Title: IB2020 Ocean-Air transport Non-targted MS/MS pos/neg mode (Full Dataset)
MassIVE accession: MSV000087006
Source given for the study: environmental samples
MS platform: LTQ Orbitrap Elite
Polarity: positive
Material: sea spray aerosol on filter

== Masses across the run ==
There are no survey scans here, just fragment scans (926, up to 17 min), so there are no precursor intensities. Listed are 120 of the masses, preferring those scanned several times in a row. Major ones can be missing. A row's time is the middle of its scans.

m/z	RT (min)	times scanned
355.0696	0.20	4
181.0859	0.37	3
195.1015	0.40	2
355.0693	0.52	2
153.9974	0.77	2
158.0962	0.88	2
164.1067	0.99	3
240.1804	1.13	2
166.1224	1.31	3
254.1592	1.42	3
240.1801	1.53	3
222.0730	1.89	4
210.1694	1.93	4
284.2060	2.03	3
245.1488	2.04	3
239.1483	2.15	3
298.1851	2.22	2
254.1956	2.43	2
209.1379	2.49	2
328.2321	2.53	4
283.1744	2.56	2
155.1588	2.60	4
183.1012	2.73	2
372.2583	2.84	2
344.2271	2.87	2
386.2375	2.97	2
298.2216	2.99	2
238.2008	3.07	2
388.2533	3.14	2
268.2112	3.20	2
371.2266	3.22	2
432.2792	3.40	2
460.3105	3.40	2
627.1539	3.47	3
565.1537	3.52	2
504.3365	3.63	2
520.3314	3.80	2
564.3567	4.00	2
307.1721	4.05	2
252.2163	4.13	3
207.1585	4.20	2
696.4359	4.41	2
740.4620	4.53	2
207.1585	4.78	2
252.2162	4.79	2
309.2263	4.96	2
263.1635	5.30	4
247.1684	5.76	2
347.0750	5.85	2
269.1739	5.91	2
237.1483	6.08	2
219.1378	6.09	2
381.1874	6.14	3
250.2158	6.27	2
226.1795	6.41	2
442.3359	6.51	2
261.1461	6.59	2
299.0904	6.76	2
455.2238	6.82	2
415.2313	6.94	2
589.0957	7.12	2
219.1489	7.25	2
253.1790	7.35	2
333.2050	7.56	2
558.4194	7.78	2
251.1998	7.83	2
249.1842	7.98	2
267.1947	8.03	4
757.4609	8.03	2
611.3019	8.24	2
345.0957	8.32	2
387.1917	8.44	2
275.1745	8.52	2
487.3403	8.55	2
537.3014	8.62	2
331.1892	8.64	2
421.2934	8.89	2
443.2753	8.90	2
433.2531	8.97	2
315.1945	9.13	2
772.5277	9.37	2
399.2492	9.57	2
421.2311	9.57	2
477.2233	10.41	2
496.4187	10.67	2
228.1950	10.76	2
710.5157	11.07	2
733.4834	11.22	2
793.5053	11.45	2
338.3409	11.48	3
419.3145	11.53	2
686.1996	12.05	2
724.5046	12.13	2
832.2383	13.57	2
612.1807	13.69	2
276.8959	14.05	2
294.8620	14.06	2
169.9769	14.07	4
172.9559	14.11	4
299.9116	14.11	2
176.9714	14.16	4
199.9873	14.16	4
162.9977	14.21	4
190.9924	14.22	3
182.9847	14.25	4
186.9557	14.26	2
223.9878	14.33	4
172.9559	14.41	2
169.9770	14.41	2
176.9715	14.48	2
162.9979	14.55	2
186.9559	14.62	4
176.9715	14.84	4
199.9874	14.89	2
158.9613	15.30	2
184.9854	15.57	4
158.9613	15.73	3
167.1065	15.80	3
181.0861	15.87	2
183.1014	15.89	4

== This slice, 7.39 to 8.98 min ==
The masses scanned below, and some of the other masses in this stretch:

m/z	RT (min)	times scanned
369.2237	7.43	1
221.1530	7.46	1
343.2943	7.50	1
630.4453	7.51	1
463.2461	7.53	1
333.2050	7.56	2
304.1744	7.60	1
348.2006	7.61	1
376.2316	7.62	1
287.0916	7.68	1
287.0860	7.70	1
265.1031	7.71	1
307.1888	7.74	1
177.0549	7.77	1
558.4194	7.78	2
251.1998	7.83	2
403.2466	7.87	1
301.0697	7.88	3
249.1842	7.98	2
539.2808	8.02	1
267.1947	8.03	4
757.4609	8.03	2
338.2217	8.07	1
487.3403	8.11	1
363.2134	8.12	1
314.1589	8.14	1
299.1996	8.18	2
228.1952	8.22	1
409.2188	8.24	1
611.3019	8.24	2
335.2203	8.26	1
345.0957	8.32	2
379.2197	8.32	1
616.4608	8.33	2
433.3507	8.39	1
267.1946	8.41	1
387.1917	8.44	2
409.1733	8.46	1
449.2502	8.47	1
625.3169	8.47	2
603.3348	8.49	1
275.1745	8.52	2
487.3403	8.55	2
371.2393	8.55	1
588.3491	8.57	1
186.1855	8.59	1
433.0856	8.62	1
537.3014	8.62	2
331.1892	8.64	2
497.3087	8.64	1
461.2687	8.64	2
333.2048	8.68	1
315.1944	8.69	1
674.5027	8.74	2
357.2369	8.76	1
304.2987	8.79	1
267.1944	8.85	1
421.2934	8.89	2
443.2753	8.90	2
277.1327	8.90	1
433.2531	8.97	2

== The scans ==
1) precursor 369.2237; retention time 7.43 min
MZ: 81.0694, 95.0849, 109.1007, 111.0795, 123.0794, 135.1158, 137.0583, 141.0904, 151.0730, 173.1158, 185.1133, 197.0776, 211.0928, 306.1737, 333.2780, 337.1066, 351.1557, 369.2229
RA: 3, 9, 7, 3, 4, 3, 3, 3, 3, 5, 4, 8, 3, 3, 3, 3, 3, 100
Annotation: Tentative composition C18H34NaO6+. Confidence 0.84.
Possible structures for C18H34O6 [M+Na]+ (probability): Sorbitan monolaurate, CCCCCCCCCCCC(=O)OCC(O)C1OCC(O)C1O, p=34% | Phloionic acid, O=C(O)CCCCCCCC(O)C(O)CCCCCCCC(=O)O, p=6% | something else, p=60%
Annotated peaks: m/z 369.2229 C18H34NaO6+ (precursor) | m/z 211.0928 C9H16NaO4+ | m/z 197.0776 C8H14NaO4+ | m/z 185.1133 C8H18NaO3+ | m/z 173.1158 C9H17O3+ | m/z 151.0730 C7H12NaO2+ | m/z 141.0904 C8H13O2+ | m/z 137.0583 C8H9O2+ | m/z 135.1158 C10H15+ | m/z 123.0794 C8H11O+ | m/z 111.0795 C7H11O+ | m/z 109.1007 C8H13+ | m/z 95.0849 C7H11+ | m/z 81.0694 C6H9+

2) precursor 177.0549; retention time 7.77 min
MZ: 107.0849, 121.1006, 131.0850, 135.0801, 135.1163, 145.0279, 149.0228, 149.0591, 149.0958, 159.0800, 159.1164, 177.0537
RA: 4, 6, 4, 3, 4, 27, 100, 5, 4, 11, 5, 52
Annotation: Ion formula C10H9O3+; adduct and structure open. Confidence 0.96.
Possible structures for C10H10O4 [M+H-H2O]+ (probability): Monoethyl phthalate, CCOC(=O)c1ccccc1C(=O)O, p=19% | something else, p=81%
Annotated peaks: m/z 177.0537 C10H9O3+ (precursor) | m/z 149.0591 C9H9O2+ (loss of CO) | m/z 149.0228 C8H5O3+ (loss of C2H4) | m/z 145.0279 C9H5O2+ (loss of CH4O)

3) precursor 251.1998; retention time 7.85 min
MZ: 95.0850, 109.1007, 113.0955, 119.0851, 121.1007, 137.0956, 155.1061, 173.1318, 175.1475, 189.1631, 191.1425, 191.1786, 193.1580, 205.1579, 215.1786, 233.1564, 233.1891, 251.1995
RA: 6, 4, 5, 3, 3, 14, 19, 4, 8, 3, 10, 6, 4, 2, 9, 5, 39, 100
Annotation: Likely formula C16H26O2 ([M+H]+, ion C16H27O2+). Confidence 0.77.
Annotated peaks: m/z 251.1995 C16H27O2+ (precursor) | m/z 233.1891 C16H25O+ (loss of H2O) | m/z 215.1786 C16H23+ (loss of 2 H2O) | m/z 205.1579 C14H21O+ (loss of C2H6O) | m/z 193.1580 C13H21O+ (loss of C3H6O) | m/z 191.1786 C14H23+ (loss of C2H4O2) | m/z 191.1425 C13H19O+ (loss of C3H8O) | m/z 189.1631 C14H21+ (loss of C2H6O2) | m/z 175.1475 C13H19+ (loss of C3H8O2) | m/z 173.1318 C13H17+ | m/z 155.1061 C9H15O2+ (loss of C7H12) | m/z 137.0956 C9H13O+ | m/z 121.1007 C9H13+ | m/z 119.0851 C9H11+ | m/z 113.0955 C7H13O+ | m/z 109.1007 C8H13+ | m/z 95.0850 C7H11+

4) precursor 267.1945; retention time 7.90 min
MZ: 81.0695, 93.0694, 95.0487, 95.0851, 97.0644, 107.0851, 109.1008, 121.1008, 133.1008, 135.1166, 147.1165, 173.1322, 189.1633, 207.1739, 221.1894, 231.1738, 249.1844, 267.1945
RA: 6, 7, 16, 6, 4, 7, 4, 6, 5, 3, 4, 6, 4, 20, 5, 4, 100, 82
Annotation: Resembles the [M+H-2H2O]+ spectrum of FA 18:2;O3 (m/z 293.2111); the precursor differs by -C2H2. That gives C16H27O3+. The scaffold is a hypothesis.
Annotated peaks: m/z 267.1945 C16H27O3+ (precursor) | m/z 249.1844 C16H25O2+ (loss of H2O) | m/z 231.1738 C16H23O+ (loss of 2 H2O) | m/z 221.1894 C15H25O+ (loss of CH2O2) | m/z 173.1322 C13H17+ | m/z 147.1165 C11H15+ | m/z 135.1166 C10H15+ | m/z 133.1008 C10H13+ | m/z 121.1008 C9H13+ | m/z 109.1008 C8H13+ | m/z 107.0851 C8H11+ | m/z 97.0644 C6H9O+ | m/z 95.0851 C7H11+ | m/z 95.0487 C6H7O+ | m/z 93.0694 C7H9+ | m/z 81.0695 C6H9+

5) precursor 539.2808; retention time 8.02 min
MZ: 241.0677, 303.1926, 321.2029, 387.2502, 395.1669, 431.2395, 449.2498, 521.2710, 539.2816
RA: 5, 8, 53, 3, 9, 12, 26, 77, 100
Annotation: Likely formula C26H44O10 ([M+Na]+, ion C26H44NaO10+). Confidence 0.99.
Annotated peaks: m/z 539.2816 C26H44NaO10+ (precursor) | m/z 521.2710 C26H42NaO9+ (loss of H2O) | m/z 449.2498 C23H38NaO7+ (loss of C3H6O3) | m/z 431.2395 C23H36NaO6+ | m/z 395.1669 C18H28NaO8+ | m/z 321.2029 C17H30NaO4+ | m/z 303.1926 C17H28NaO3+ | m/z 241.0677 C9H14NaO6+

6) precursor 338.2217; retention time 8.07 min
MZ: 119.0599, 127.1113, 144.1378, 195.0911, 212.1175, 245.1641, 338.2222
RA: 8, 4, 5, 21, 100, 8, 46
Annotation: Likely formula C21H27N3O ([M+H]+, ion C21H28N3O+). Confidence 0.98. Class: Benzene and substituted derivatives.
Annotated peaks: m/z 338.2222 C21H28N3O+ (precursor) | m/z 245.1641 C15H21N2O+ (loss of C6H7N) | m/z 212.1175 C13H14N3+ | m/z 195.0911 C13H11N2+ | m/z 144.1378 C8H18NO+ | m/z 127.1113 C8H15O+ | m/z 119.0599 C7H7N2+

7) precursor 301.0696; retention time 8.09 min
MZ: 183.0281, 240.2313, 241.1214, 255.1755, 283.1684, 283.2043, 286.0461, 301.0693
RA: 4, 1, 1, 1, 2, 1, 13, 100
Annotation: Ion formula C16H13O6+; adduct and structure open. Confidence 1.00. Class: Flavonoids.
Annotated peaks: m/z 301.0693 C16H13O6+ (precursor) | m/z 286.0461 C15H10O6+• | m/z 183.0281 C8H7O5+

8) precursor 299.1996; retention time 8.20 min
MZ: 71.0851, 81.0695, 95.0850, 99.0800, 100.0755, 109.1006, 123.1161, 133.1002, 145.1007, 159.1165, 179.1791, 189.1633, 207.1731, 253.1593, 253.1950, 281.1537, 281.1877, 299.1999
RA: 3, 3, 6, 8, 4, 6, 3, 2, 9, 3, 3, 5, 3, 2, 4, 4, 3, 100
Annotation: Ion formula C20H27O2+; adduct and structure open. Confidence 1.00.
Possible structures for C20H28O3 [M+H-H2O]+ (probability): hydroxyretinoate, CC(C=CC1=C(C)C(O)CCC1(C)C)=CC=CC(C)=CC(=O)O, p=19% | CC(C)(O)c1ccc2c(c1)CCC1C(C)(C(=O)O)CCCC21C, p=7% | CC(C)c1ccc2c(c1)C(O)CC1C(C)(C(=O)O)CCCC21C, p=3% | something else, p=71%
Annotated peaks: m/z 299.1999 C20H27O2+ (precursor) | m/z 253.1950 C19H25+ (loss of CH2O2) | m/z 207.1731 C14H23O+ (loss of C6H4O) | m/z 189.1633 C14H21+ | m/z 179.1791 C13H23+ | m/z 159.1165 C12H15+ | m/z 145.1007 C11H13+ | m/z 133.1002 C10H13+ | m/z 123.1161 C9H15+ | m/z 109.1006 C8H13+ | m/z 99.0800 C6H11O+ | m/z 95.0850 C7H11+ | m/z 81.0695 C6H9+ | m/z 71.0851 C5H11+

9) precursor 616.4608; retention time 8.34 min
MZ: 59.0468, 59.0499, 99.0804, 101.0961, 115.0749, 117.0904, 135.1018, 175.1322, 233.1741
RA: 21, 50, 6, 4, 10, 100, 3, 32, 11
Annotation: [M+NH4]+ of C30H62O11; best candidate, uncertain: PPG (10), CC(O)COC(C)COC(C)COC(C)COC(C)COC(C)COC(C)COC(C)COC(C)COC(C)CO. Confidence 0.65.
Possible structures for C30H62O11 [M+NH4]+ (probability): PPG (10), CC(O)COC(C)COC(C)COC(C)COC(C)COC(C)COC(C)COC(C)COC(C)COC(C)CO, p=65% | CC(O)COC(C)COC(C)COC(C)COC(C)COCC(C)OCC(C)OCC(C)OCC(C)OCC(C)O, p=7% | something else, p=28%
Annotated peaks: m/z 233.1741 C12H25O4+ | m/z 175.1322 C9H19O3+ | m/z 117.0904 C6H13O2+ | m/z 115.0749 C6H11O2+ | m/z 101.0961 C6H13O+ | m/z 99.0804 C6H11O+ | m/z 59.0499 C3H7O+

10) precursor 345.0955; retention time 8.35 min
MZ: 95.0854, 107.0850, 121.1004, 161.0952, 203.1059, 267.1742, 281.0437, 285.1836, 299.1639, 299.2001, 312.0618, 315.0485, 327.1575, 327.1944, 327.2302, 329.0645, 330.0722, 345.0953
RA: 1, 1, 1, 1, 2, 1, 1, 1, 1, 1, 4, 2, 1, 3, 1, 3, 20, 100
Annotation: [M+H]+ of C18H16O7; a weak lead is Penduletin, COc1cc2oc(-c3ccc(O)cc3)c(OC)c(=O)c2c(O)c1OC or something close to it. Confidence 0.57. Class: Flavonoids.
Annotated peaks: m/z 345.0953 C18H17O7+ (precursor) | m/z 330.0722 C17H14O7+• | m/z 329.0645 C17H13O7+ (loss of CH4) | m/z 315.0485 C16H11O7+ (loss of C2H6) | m/z 312.0618 C17H12O6+• | m/z 281.0437 C16H9O5+ | m/z 107.0850 C8H11+

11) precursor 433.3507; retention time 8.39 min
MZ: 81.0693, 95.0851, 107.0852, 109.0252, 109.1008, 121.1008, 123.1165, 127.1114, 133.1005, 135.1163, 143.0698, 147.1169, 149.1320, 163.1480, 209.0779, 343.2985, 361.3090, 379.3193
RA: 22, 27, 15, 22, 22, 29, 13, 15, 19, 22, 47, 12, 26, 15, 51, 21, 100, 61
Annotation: Losses from the precursor: 3 H2O to 379.3193. Fragments with one fitting formula: 163.1480 C12H19+, 149.1320 C11H17+, 147.1169 C11H15+, 143.0698 C7H11O3+, 135.1163 C10H15+, 133.1005 C10H13+, 127.1114 C8H15O+, 123.1165 C9H15+, 121.1008 C9H13+, 109.1008 C8H13+, 107.0852 C8H11+, 95.0851 C7H11+, 81.0693 C6H9+.

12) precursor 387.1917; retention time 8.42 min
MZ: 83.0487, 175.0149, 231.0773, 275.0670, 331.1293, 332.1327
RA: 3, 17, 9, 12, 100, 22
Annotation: Tentative composition C21H27N2O5+. A better scan would help confirm this.

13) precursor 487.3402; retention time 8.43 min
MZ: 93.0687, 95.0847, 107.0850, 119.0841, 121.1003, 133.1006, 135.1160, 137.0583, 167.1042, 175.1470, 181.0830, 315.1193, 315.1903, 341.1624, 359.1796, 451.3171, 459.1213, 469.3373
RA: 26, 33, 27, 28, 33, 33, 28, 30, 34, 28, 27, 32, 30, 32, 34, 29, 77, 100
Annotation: Ion formula C30H47O5+; adduct and structure open.

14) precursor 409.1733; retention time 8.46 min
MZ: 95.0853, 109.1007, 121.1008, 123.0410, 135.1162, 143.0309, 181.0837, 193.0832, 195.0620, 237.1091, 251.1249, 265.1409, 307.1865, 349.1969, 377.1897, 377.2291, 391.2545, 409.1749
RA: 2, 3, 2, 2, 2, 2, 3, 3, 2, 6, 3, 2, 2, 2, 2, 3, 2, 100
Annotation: Fragments with one fitting formula: 135.1162 C10H15+, 121.1008 C9H13+, 109.1007 C8H13+, 95.0853 C7H11+.

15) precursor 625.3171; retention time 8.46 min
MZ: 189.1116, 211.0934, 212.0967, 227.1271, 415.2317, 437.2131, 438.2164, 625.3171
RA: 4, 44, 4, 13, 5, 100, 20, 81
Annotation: Tentative composition C30H50NaO12+.
Annotated peaks: m/z 625.3171 C30H50NaO12+ (precursor) | m/z 437.2131 C21H34NaO8+ | m/z 415.2317 C21H35O8+ | m/z 227.1271 C12H19O4+ | m/z 211.0934 C9H16NaO4+ | m/z 189.1116 C9H17O4+

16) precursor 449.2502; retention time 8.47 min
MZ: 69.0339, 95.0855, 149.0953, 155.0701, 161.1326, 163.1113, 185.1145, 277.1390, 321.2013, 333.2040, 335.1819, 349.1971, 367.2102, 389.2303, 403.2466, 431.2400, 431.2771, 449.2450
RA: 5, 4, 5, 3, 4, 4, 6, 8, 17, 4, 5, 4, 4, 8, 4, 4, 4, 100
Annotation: Losses from the precursor: H2O to 431.2400. Fragments with one fitting formula: 163.1113 C11H15O+, 155.0701 C8H11O3+, 149.0953 C10H13O+, 95.0855 C7H11+.

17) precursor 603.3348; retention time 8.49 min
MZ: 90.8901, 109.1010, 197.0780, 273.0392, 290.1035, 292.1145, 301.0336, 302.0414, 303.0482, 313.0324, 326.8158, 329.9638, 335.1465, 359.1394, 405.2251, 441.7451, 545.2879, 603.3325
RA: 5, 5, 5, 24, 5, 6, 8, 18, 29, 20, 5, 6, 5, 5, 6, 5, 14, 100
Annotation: Tentative composition C30H51O12+. A better scan would help confirm this.

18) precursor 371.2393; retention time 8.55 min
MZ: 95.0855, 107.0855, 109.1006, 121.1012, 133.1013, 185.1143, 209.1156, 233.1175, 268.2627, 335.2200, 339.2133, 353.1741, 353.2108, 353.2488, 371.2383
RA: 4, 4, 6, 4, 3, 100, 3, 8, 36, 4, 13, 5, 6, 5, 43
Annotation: Losses from the precursor: CH4O to 339.2133. Fragments with one fitting formula: 109.1006 C8H13+.

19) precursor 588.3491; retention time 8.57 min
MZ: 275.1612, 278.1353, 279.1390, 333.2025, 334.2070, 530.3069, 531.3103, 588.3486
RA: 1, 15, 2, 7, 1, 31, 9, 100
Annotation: Tentative composition C31H51NNaO8+. Confidence 0.67.
Annotated peaks: m/z 588.3486 C31H51NNaO8+ (precursor) | m/z 530.3069 C28H45NNaO7+ (loss of C3H6O) | m/z 333.2025 C18H30NaO4+ | m/z 278.1353 C13H21NNaO4+ | m/z 275.1612 C15H24NaO3+

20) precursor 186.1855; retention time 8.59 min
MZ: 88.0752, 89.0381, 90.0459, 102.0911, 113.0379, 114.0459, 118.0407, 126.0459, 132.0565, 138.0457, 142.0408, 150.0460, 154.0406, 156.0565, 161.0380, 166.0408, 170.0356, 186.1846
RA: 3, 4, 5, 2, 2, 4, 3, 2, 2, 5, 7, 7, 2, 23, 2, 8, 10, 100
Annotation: Fragments with one fitting formula: 102.0911 C5H12NO+, 88.0752 C4H10NO+.

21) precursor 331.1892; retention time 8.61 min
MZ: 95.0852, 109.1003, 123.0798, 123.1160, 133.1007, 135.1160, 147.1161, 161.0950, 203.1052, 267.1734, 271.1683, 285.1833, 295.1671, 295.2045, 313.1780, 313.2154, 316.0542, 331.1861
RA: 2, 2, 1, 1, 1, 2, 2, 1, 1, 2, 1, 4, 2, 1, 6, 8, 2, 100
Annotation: Losses from the precursor: H2O to 313.1780, 2 H2O to 295.1671, CH2O2 to 285.1833, CH2O2 + H2O to 267.1734. Fragments with one fitting formula: 147.1161 C11H15+, 135.1160 C10H15+, 133.1007 C10H13+, 123.1160 C9H15+, 123.0798 C8H11O+, 109.1003 C8H13+, 95.0852 C7H11+.

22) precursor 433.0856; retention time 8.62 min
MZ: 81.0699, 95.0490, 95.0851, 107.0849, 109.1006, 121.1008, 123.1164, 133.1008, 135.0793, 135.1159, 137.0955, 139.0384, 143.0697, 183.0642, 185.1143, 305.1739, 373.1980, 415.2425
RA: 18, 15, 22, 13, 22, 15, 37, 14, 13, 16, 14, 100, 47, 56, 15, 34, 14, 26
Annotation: Fragments with one fitting formula: 143.0697 C7H11O3+, 139.0384 C7H7O3+, 137.0955 C9H13O+, 135.1159 C10H15+, 133.1008 C10H13+, 123.1164 C9H15+, 121.1008 C9H13+, 109.1006 C8H13+, 107.0849 C8H11+, 95.0851 C7H11+, 95.0490 C6H7O+, 81.0699 C6H9+.

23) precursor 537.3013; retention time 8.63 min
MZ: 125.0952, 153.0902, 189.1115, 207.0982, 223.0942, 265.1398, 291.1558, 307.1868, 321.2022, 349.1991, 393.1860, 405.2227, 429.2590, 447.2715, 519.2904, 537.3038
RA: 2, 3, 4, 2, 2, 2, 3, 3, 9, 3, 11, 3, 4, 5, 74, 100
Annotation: Likely formula C27H46O9 ([M+Na]+, ion C27H46NaO9+). Confidence 0.84.
Annotated peaks: m/z 537.3038 C27H46NaO9+ (precursor) | m/z 519.2904 C27H44NaO8+ (loss of H2O) | m/z 429.2590 C24H38NaO5+ | m/z 393.1860 C19H30NaO7+ | m/z 349.1991 C20H29O5+ | m/z 321.2022 C17H30NaO4+ | m/z 189.1115 C9H17O4+ | m/z 153.0902 C9H13O2+

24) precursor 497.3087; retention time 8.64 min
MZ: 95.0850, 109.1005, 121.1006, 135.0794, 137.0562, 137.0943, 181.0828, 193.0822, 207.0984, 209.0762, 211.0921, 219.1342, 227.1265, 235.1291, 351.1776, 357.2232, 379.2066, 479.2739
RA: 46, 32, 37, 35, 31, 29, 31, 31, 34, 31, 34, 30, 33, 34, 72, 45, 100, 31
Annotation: Tentative composition C27H45O8+. A better scan would help confirm this.

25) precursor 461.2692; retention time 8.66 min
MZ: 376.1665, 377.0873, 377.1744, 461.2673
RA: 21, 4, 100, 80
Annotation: Tentative formulas, best first: C31H33N4+ 0.18.

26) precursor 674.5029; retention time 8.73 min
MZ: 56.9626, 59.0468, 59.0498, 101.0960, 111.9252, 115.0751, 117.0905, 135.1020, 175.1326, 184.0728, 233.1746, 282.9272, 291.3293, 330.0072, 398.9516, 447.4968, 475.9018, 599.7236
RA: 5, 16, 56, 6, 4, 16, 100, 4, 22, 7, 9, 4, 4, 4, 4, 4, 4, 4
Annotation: [M+NH4]+ of C33H68O12; best candidate, uncertain: PPG (11), CC(O)COC(C)COC(C)COC(C)COC(C)COC(C)COC(C)COC(C)COC(C)COC(C)COC(C)CO. Confidence 0.67. Class: Organooxygen compounds. A better scan would help confirm this.
Possible structures for C33H68O12 [M+NH4]+ (probability): PPG (11), CC(O)COC(C)COC(C)COC(C)COC(C)COC(C)COC(C)COC(C)COC(C)COC(C)COC(C)CO, p=67% | something else, p=33%
Annotated peaks: m/z 233.1746 C12H25O4+ | m/z 175.1326 C9H19O3+ | m/z 135.1020 C6H15O3+ | m/z 117.0905 C6H13O2+ | m/z 115.0751 C6H11O2+ | m/z 101.0960 C6H13O+ | m/z 59.0498 C3H7O+

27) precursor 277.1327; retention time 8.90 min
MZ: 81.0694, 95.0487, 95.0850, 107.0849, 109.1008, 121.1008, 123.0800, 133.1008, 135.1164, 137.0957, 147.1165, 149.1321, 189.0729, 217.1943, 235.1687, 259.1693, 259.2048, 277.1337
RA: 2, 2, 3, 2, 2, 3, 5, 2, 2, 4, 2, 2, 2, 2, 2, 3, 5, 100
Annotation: Fragments with one fitting formula: 147.1165 C11H15+, 137.0957 C9H13O+, 135.1164 C10H15+, 133.1008 C10H13+, 123.0800 C8H11O+, 121.1008 C9H13+, 109.1008 C8H13+, 107.0849 C8H11+, 95.0850 C7H11+, 95.0487 C6H7O+, 81.0694 C6H9+.

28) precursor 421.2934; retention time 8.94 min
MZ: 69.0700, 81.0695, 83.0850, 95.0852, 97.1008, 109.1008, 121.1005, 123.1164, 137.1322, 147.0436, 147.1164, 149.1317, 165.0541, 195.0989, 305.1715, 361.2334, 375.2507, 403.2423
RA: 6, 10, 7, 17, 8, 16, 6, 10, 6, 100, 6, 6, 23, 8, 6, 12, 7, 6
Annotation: Tentative composition C25H41O5+. Confidence 0.70.
Annotated peaks: m/z 375.2507 C23H35O4+ (loss of C2H6O) | m/z 165.0541 C9H9O3+ | m/z 149.1317 C11H17+ | m/z 147.1164 C11H15+ | m/z 147.0436 C9H7O2+ | m/z 137.1322 C10H17+ | m/z 123.1164 C9H15+ | m/z 121.1005 C9H13+ | m/z 109.1008 C8H13+ | m/z 97.1008 C7H13+ | m/z 95.0852 C7H11+ | m/z 83.0850 C6H11+ | m/z 81.0695 C6H9+ | m/z 69.0700 C5H9+

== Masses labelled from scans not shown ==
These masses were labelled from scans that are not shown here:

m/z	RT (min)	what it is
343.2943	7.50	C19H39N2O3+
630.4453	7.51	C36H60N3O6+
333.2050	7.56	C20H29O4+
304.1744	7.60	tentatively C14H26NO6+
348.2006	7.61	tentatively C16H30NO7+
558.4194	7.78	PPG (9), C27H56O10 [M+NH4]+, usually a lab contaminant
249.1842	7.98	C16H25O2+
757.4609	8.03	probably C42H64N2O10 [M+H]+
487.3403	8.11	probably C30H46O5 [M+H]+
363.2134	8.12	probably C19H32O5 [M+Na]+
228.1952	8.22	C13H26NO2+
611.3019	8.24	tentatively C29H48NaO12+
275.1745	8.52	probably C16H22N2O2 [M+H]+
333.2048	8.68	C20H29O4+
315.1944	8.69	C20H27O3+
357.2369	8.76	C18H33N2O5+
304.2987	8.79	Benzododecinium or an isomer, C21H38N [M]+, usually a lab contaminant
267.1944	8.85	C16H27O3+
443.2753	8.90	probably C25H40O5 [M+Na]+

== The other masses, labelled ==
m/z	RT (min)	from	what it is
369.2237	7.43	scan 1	tentatively C18H34NaO6+
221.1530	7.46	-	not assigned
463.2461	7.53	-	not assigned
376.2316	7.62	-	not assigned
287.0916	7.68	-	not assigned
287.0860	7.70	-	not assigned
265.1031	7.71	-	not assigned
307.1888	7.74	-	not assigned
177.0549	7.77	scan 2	C10H9O3+
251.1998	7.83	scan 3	probably C16H26O2 [M+H]+
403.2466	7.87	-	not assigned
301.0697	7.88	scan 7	C16H13O6+
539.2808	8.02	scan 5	probably C26H44O10 [M+Na]+
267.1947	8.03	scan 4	C16H27O3+
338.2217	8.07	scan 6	probably C21H27N3O [M+H]+
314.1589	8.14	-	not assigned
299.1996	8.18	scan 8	C20H27O2+
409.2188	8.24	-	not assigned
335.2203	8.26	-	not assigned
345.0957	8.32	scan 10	tentatively Penduletin or an isomer, C18H16O7 [M+H]+
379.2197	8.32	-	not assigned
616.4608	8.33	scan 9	tentatively PPG (10), C30H62O11 [M+NH4]+, usually a lab contaminant
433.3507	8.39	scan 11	not assigned
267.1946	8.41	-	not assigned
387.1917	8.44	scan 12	tentatively C21H27N2O5+
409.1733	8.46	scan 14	not assigned
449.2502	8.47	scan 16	not assigned
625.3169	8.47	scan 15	tentatively C30H50NaO12+
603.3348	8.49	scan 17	tentatively C30H51O12+
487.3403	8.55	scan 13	probably C30H47O5+
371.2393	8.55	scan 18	not assigned
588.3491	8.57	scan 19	tentatively C31H51NNaO8+
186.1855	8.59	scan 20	not assigned
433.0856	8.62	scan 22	not assigned
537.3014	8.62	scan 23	probably C27H46O9 [M+Na]+
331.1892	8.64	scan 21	not assigned
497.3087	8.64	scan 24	tentatively C27H45O8+
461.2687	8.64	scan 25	not assigned
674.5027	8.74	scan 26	tentatively PPG (11), C33H68O12 [M+NH4]+, usually a lab contaminant
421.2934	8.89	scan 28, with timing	probably [M+H]+ of the molecule that gives 443.2753 (C25H40O5)
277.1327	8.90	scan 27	not assigned
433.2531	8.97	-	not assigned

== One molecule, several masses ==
- At 8.90 min, 2 masses probably come from one molecule, C25H40O5: 443.2753 [M+Na]+ and 421.2934 [M+H]+.